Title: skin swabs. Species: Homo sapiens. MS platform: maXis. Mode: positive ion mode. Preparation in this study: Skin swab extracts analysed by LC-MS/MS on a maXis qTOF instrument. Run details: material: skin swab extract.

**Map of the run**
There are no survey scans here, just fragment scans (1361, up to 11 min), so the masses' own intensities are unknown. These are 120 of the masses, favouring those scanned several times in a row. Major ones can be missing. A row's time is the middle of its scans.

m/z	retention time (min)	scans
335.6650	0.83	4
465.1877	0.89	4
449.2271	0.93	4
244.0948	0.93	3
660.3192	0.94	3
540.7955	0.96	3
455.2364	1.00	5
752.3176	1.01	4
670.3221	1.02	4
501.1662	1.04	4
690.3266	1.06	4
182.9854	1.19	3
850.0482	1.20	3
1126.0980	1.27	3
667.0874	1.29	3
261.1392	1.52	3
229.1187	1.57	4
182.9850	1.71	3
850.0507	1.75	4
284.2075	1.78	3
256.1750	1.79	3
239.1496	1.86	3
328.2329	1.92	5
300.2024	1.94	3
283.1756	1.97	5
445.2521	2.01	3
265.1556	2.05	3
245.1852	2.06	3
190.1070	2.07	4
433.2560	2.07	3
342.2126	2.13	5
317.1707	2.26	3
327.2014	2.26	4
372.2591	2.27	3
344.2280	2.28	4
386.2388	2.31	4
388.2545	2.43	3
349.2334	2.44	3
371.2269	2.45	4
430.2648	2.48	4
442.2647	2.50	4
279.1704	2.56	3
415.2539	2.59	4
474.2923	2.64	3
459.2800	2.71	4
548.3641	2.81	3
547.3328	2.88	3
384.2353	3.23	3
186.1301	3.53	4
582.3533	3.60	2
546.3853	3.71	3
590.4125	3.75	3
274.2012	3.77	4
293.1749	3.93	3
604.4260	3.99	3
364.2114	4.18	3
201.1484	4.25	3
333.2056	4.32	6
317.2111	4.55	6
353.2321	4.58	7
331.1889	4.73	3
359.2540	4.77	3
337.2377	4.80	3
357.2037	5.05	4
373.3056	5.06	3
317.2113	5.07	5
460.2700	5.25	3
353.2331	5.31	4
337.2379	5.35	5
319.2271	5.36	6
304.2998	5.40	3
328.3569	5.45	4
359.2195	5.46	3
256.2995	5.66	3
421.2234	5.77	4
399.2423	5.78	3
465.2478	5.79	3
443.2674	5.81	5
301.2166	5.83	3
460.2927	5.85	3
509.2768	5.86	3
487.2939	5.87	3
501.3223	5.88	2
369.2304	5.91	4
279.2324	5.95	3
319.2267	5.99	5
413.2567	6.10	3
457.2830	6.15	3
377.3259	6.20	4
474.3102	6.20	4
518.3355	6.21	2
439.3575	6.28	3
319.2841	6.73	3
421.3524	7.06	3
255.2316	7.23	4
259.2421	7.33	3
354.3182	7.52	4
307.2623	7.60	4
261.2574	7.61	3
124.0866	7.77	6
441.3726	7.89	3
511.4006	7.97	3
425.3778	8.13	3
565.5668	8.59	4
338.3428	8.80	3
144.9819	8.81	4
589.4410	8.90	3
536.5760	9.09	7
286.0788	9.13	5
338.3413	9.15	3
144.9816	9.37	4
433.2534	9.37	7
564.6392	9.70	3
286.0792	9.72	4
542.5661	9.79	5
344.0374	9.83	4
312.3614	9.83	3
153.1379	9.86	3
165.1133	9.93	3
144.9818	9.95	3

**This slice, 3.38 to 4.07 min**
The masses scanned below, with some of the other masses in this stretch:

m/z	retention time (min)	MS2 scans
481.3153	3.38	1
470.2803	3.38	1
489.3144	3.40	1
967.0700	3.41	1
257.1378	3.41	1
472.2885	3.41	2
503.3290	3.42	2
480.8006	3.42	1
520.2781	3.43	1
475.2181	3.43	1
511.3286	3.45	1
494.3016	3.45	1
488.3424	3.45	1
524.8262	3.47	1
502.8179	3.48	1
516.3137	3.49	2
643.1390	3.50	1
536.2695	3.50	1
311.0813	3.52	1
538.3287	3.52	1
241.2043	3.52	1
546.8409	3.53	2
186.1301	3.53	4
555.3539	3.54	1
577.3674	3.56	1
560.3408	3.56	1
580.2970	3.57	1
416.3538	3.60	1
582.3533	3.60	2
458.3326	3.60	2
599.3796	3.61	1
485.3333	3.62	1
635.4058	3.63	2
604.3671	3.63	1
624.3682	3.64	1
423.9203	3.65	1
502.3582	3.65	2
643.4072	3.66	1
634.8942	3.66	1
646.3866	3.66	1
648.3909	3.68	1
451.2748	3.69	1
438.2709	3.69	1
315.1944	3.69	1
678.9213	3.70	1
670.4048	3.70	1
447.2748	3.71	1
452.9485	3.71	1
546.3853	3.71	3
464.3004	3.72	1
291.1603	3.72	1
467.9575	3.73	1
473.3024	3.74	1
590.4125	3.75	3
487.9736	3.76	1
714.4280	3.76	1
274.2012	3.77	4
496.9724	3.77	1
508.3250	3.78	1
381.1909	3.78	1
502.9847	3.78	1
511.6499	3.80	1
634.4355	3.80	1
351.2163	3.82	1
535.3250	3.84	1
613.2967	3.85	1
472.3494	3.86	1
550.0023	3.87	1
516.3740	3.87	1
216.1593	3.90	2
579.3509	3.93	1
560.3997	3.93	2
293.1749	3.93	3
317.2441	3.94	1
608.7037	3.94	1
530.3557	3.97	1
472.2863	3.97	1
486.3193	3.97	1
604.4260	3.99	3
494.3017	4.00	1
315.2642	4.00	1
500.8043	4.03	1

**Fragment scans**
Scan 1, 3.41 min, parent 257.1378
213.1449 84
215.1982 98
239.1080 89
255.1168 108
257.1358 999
Composition C11H22NaO5+; not identified further. This ion alone may not settle the call.

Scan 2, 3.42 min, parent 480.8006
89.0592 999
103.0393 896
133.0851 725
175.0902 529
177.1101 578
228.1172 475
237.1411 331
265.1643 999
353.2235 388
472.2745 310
Fragments with one fitting formula: 89.0592 C4H9O2+. No confident formula. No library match.

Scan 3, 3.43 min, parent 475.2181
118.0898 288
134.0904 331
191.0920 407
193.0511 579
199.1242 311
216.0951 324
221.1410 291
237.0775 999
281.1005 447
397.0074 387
Ion formula probably C22H35O11+. This ion alone may not settle the call.

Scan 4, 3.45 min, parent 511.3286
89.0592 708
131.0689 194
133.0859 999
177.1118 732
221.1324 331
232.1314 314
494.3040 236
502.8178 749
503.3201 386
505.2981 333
Neutral losses: NH3 to 494.3040. Fragments with one fitting formula: 89.0592 C4H9O2+. No confident formula. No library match.

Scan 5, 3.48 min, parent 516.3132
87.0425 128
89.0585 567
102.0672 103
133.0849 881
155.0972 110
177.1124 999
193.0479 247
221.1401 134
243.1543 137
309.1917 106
Fragments with one fitting formula: 89.0585 C4H9O2+, 87.0425 C4H7O2+. No confident formula. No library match.

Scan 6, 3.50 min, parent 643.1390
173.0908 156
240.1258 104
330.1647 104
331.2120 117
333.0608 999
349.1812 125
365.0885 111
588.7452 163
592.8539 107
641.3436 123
Ion formula probably C24H28N8NaO8S2+. A better scan would help confirm this. Confidence 0.73.

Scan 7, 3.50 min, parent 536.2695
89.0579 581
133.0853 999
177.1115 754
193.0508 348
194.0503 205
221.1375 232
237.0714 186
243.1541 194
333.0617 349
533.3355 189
Ion formula probably C24H42NO12+. Confidence 0.58.
Peak formulas, by exact mass: 89.0579 C4H9O2+ | 133.0853 C6H13O3+ | 177.1115 C8H17O4+ | 193.0508 C10H9O4+ | 221.1375 C10H21O5+

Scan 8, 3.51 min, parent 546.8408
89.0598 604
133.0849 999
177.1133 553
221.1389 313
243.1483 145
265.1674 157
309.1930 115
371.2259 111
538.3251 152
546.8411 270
Fragments with one fitting formula: 89.0598 C4H9O2+. No confident formula. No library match.

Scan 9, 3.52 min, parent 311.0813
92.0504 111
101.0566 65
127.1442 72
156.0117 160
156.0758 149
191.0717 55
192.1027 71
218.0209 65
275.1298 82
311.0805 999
[M+H]+ of C12H14N4O4S; best candidate, uncertain: Sulfadimethoxine, COc1cc(NS(=O)(=O)c2ccc(N)cc2)nc(OC)n1. Confidence 0.59. Class: Benzene and substituted derivatives.
Peak formulas, by exact mass: 92.0504 C6H6N+ | 156.0117 C6H6NO2S+ | 156.0758 C6H10N3O2+ | 192.1027 C11H14NO2+ | 311.0805 precursor
Ranked candidates for C12H14N4O4S [M+H]+: Sulfadimethoxine, COc1cc(NS(=O)(=O)c2ccc(N)cc2)nc(OC)n1: 0.59 | Sulfadoxine, COc1ncnc(NS(=O)(=O)c2ccc(N)cc2)c1OC: 0.10 | sulphamoprine, COc1cc(OC)nc(NS(=O)(=O)c2ccc(N)cc2)n1: 0.06 | other: 0.25

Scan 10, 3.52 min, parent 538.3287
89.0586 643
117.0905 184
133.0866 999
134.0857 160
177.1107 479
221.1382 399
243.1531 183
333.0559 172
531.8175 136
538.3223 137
Fragments with one fitting formula: 89.0586 C4H9O2+. Formula candidates: C29H49NO6P+, score 0.19. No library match.

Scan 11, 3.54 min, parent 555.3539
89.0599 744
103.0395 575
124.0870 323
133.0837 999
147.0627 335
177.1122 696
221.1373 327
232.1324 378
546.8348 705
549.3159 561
Fragments with one fitting formula: 89.0599 C4H9O2+. No confident formula. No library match.

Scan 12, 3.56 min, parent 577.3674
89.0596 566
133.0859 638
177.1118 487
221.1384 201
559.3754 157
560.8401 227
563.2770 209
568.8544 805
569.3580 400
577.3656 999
Fragments with one fitting formula: 89.0596 C4H9O2+. No confident formula. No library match.

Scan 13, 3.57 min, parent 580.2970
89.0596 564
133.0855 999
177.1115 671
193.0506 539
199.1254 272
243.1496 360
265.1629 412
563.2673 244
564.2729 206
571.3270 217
Ion formula probably C26H46NO13+. Confidence 0.67.
Peak formulas, by exact mass: 89.0596 C4H9O2+ | 133.0855 C6H13O3+ | 177.1115 C8H17O4+ | 193.0506 C10H9O4+ | 265.1629 C12H25O6+ | 563.2673 C26H43O13+
Ranked candidates for C26H42O13 [M+NH4]+: O=C(O)c1ccccc1C(=O)OCCOCCOCCOCCOCCOCCOCCOCCOCCO (in silico): 0.17 | other: 0.83

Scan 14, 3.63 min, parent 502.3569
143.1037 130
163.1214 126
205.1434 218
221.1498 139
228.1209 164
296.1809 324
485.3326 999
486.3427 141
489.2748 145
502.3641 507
Neutral losses: NH3 to 485.3326. No confident formula. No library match.

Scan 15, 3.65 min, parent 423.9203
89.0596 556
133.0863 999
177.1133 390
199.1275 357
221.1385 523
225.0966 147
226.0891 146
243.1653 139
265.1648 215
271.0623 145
Fragments with one fitting formula: 89.0596 C4H9O2+. No confident formula. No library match.

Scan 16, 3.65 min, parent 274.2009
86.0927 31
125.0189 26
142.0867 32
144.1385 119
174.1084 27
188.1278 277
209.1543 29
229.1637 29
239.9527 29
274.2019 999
Ion formula probably C14H28NO4+. A better scan would help confirm this. Confidence 0.83.
Peak formulas, by exact mass: 142.0867 C7H12NO2+ | 144.1385 C8H18NO+ | 188.1278 C9H18NO3+ | 209.1543 C13H21O2+ | 274.2019 precursor

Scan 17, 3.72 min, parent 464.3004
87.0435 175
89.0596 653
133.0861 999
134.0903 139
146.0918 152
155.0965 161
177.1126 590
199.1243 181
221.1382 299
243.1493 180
Fragments with one fitting formula: 89.0596 C4H9O2+, 87.0435 C4H7O2+. No confident formula. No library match.

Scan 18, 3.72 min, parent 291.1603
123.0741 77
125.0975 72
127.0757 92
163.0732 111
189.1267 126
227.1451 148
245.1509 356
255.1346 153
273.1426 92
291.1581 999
Ion formula probably C17H23O4+. Confidence 0.72.
Peak formulas, by exact mass: 125.0975 C8H13O+ | 127.0757 C7H11O2+ | 163.0732 C10H11O2+ | 189.1267 C13H17O+ | 227.1451 C16H19O+ | 245.1509 C16H21O2+ | 255.1346 C17H19O2+ | 291.1581 precursor

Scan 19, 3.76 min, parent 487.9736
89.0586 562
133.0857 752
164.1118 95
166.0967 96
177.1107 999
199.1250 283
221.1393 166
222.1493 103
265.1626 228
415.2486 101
Fragments with one fitting formula: 89.0586 C4H9O2+. Formula candidates: C15H20BrKN3O4S2+, score 0.34. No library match.

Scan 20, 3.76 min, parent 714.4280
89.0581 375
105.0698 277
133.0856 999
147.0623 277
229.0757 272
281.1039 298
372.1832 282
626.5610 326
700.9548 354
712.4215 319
Fragments with one fitting formula: 89.0581 C4H9O2+. No confident formula. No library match.

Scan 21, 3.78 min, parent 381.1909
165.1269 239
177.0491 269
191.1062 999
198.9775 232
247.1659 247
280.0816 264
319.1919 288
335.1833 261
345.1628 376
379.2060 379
Neutral losses: CH2O2 to 335.1833. No confident formula. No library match.

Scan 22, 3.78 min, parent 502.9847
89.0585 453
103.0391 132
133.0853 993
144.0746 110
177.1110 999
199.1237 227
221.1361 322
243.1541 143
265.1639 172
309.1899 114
Fragments with one fitting formula: 89.0585 C4H9O2+. No confident formula. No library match.

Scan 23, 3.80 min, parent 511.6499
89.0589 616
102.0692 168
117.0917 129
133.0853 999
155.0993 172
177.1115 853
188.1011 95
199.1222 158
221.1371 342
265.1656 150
Fragments with one fitting formula: 89.0589 C4H9O2+. No confident formula. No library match.

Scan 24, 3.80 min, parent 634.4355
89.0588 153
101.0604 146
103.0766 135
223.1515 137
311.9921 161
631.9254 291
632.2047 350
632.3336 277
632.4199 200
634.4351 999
Fragments with one fitting formula: 89.0588 C4H9O2+. No confident formula. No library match.

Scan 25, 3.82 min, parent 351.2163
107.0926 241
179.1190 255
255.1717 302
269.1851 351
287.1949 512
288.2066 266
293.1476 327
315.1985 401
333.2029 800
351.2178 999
Composition C20H31O5+; not identified further. Some main peaks are unassigned, so the spectrum may be mixed.

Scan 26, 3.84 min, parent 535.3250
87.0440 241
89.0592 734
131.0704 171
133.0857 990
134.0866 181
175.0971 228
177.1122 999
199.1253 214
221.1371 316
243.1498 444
Fragments with one fitting formula: 89.0592 C4H9O2+, 87.0440 C4H7O2+. No confident formula. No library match.

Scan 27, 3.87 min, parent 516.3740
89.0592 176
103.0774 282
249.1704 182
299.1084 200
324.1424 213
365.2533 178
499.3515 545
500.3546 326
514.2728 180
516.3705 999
Ion formula probably C24H54NO10+. The call may need more than this one scan.

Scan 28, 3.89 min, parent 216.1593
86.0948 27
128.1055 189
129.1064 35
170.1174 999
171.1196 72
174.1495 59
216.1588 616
C11H21NO3, seen as [M+H]+; assigned to Ethyl 3-(N-butylacetamido)propionate, CCCCN(CCC(=O)OCC)C(C)=O. Confidence 0.92. Class: Carboxylic acids and derivatives.
Peak formulas, by exact mass: 128.1055 C7H14NO+ | 170.1174 C9H16NO2+ | 174.1495 C9H20NO2+ | 216.1588 precursor
Ranked candidates for C11H21NO3 [M+H]+: Ethyl 3-(N-butylacetamido)propionate, CCCCN(CCC(=O)OCC)C(C)=O: 0.92 | other: 0.08

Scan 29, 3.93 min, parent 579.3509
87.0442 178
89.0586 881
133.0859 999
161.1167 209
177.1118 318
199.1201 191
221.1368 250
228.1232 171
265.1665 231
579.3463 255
Fragments with one fitting formula: 89.0586 C4H9O2+, 87.0442 C4H7O2+. No confident formula. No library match.

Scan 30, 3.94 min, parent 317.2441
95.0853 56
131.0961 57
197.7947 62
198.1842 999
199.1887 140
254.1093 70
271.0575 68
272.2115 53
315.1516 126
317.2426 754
Ion formula probably C16H33N2O4+. A better scan would help confirm this. Confidence 0.80.
Peak formulas, by exact mass: 95.0853 C7H11+ | 198.1842 C12H24NO+ | 317.2426 precursor

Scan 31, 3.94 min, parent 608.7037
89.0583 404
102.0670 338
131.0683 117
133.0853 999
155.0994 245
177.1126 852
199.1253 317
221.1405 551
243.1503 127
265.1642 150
Fragments with one fitting formula: 89.0583 C4H9O2+. No confident formula. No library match.

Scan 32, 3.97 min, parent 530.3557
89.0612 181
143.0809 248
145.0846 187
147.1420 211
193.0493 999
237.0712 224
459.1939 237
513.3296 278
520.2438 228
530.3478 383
Neutral losses: NH3 to 513.3296. Fragments with one fitting formula: 89.0612 C4H9O2+. No confident formula. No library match.

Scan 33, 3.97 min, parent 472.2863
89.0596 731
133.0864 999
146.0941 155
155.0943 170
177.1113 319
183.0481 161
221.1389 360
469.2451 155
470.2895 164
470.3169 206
Fragments with one fitting formula: 89.0596 C4H9O2+. No confident formula. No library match.

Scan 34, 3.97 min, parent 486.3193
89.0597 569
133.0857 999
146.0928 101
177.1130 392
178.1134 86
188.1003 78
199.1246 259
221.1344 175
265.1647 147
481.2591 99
Fragments with one fitting formula: 89.0597 C4H9O2+. No confident formula. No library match.

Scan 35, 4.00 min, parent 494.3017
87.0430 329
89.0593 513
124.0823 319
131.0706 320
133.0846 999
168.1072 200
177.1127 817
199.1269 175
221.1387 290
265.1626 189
Fragments with one fitting formula: 89.0593 C4H9O2+, 87.0430 C4H7O2+. No confident formula. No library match.

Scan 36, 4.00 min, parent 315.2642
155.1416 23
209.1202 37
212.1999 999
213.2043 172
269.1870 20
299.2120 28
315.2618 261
Composition C17H35N2O3+; not identified further. A better scan would help confirm this. Confidence 0.97.
Peak formulas, by exact mass: 212.1999 C13H26NO+ | 315.2618 precursor
Ranked candidates for C17H34N2O3 [M+H]+: 2-[3-(decanoylamino)propyl-dimethylazaniumyl]acetate, CCCCCCCCCC(=O)NCCC[N+](C)(C)CC(=O)[O-]: 0.48 | other: 0.52

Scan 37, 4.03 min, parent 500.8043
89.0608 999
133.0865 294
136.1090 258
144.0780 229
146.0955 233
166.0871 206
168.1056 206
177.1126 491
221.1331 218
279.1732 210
Fragments with one fitting formula: 89.0608 C4H9O2+. No confident formula. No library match.

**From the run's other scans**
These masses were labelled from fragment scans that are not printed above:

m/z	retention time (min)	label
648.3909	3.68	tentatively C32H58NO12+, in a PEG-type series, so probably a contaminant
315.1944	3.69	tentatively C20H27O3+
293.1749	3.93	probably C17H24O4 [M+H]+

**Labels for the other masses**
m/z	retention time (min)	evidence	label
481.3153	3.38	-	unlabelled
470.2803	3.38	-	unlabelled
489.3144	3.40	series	probably an ethoxylated polymer, in a series 44.026 Da apart in neutral mass
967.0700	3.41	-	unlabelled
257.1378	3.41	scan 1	probably C11H22NaO5+
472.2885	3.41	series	probably an ethoxylated polymer, in a series 44.026 Da apart in neutral mass
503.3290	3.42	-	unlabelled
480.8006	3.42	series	probably an ethoxylated polymer, in a series 44.026 Da apart in neutral mass
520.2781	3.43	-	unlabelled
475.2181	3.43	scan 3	tentatively C22H35O11+
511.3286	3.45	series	probably an ethoxylated polymer, in a series 44.026 Da apart in neutral mass
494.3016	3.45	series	probably an ethoxylated polymer, in a series 44.026 Da apart in neutral mass
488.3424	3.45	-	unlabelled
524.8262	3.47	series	probably an ethoxylated polymer, in a series 44.026 Da apart in neutral mass
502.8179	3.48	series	probably an ethoxylated polymer, in a series 44.026 Da apart in neutral mass
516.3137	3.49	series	probably an ethoxylated polymer, in a series 44.026 Da apart in neutral mass
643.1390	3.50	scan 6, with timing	probably [2M+Na]+ of the molecule that gives 311.0813 (tentatively Sulfadimethoxine), often an added standard
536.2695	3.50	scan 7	tentatively C24H42NO12+
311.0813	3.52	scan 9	tentatively Sulfadimethoxine, C12H14N4O4S [M+H]+, often an added standard
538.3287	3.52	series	probably an ethoxylated polymer, in a series 44.026 Da apart in neutral mass
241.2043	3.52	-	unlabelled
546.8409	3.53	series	probably an ethoxylated polymer, in a series 44.026 Da apart in neutral mass
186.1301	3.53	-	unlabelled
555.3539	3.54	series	probably an ethoxylated polymer, in a series 44.026 Da apart in neutral mass
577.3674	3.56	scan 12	unlabelled
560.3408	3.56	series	probably an ethoxylated polymer, in a series 44.026 Da apart in neutral mass
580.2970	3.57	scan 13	tentatively C26H46NO13+
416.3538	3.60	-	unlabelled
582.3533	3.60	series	probably an ethoxylated polymer, in a series 44.026 Da apart in neutral mass
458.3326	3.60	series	probably an ethoxylated polymer, in a series 44.026 Da apart in neutral mass
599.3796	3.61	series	probably an ethoxylated polymer, in a series 44.026 Da apart in neutral mass
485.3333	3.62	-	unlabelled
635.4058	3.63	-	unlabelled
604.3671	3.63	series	probably an ethoxylated polymer, in a series 44.026 Da apart in neutral mass
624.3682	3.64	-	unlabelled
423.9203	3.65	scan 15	unlabelled
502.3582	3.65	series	probably an ethoxylated polymer, in a series 44.026 Da apart in neutral mass
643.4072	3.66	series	probably an ethoxylated polymer, in a series 44.026 Da apart in neutral mass
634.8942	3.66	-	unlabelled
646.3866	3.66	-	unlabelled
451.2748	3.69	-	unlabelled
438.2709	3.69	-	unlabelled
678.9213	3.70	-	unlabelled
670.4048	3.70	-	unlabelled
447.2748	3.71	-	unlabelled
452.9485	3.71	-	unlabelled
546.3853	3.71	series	probably an ethoxylated polymer, in a series 44.026 Da apart in neutral mass
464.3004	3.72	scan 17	unlabelled
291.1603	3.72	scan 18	tentatively C17H23O4+
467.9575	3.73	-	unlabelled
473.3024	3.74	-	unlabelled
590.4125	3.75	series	probably an ethoxylated polymer, in a series 44.026 Da apart in neutral mass
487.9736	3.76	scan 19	unlabelled
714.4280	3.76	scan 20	unlabelled
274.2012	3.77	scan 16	tentatively C14H28NO4+
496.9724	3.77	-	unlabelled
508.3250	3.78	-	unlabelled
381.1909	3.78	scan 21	unlabelled
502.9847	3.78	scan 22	unlabelled
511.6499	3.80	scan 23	unlabelled
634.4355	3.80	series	probably an ethoxylated polymer, in a series 44.026 Da apart in neutral mass
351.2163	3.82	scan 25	probably C20H31O5+ (the spectrum may be mixed)
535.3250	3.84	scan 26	unlabelled
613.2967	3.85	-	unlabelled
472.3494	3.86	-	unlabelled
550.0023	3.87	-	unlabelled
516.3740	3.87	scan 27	tentatively C24H54NO10+
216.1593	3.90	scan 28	Ethyl 3-(N-butylacetamido)propionate, C11H21NO3 [M+H]+
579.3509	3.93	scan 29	unlabelled
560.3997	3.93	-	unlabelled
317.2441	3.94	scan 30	tentatively C16H33N2O4+
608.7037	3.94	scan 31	unlabelled
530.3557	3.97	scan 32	unlabelled
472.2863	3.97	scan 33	unlabelled
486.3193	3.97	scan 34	unlabelled
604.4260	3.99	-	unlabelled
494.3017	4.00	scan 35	unlabelled
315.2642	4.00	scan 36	probably C17H35N2O3+
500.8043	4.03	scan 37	unlabelled

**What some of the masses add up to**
- At 3.52 min, 2 masses probably come from one molecule, tentatively Sulfadimethoxine (C12H14N4O4S), often an added standard: 311.0813 [M+H]+ and 643.1390 [2M+Na]+.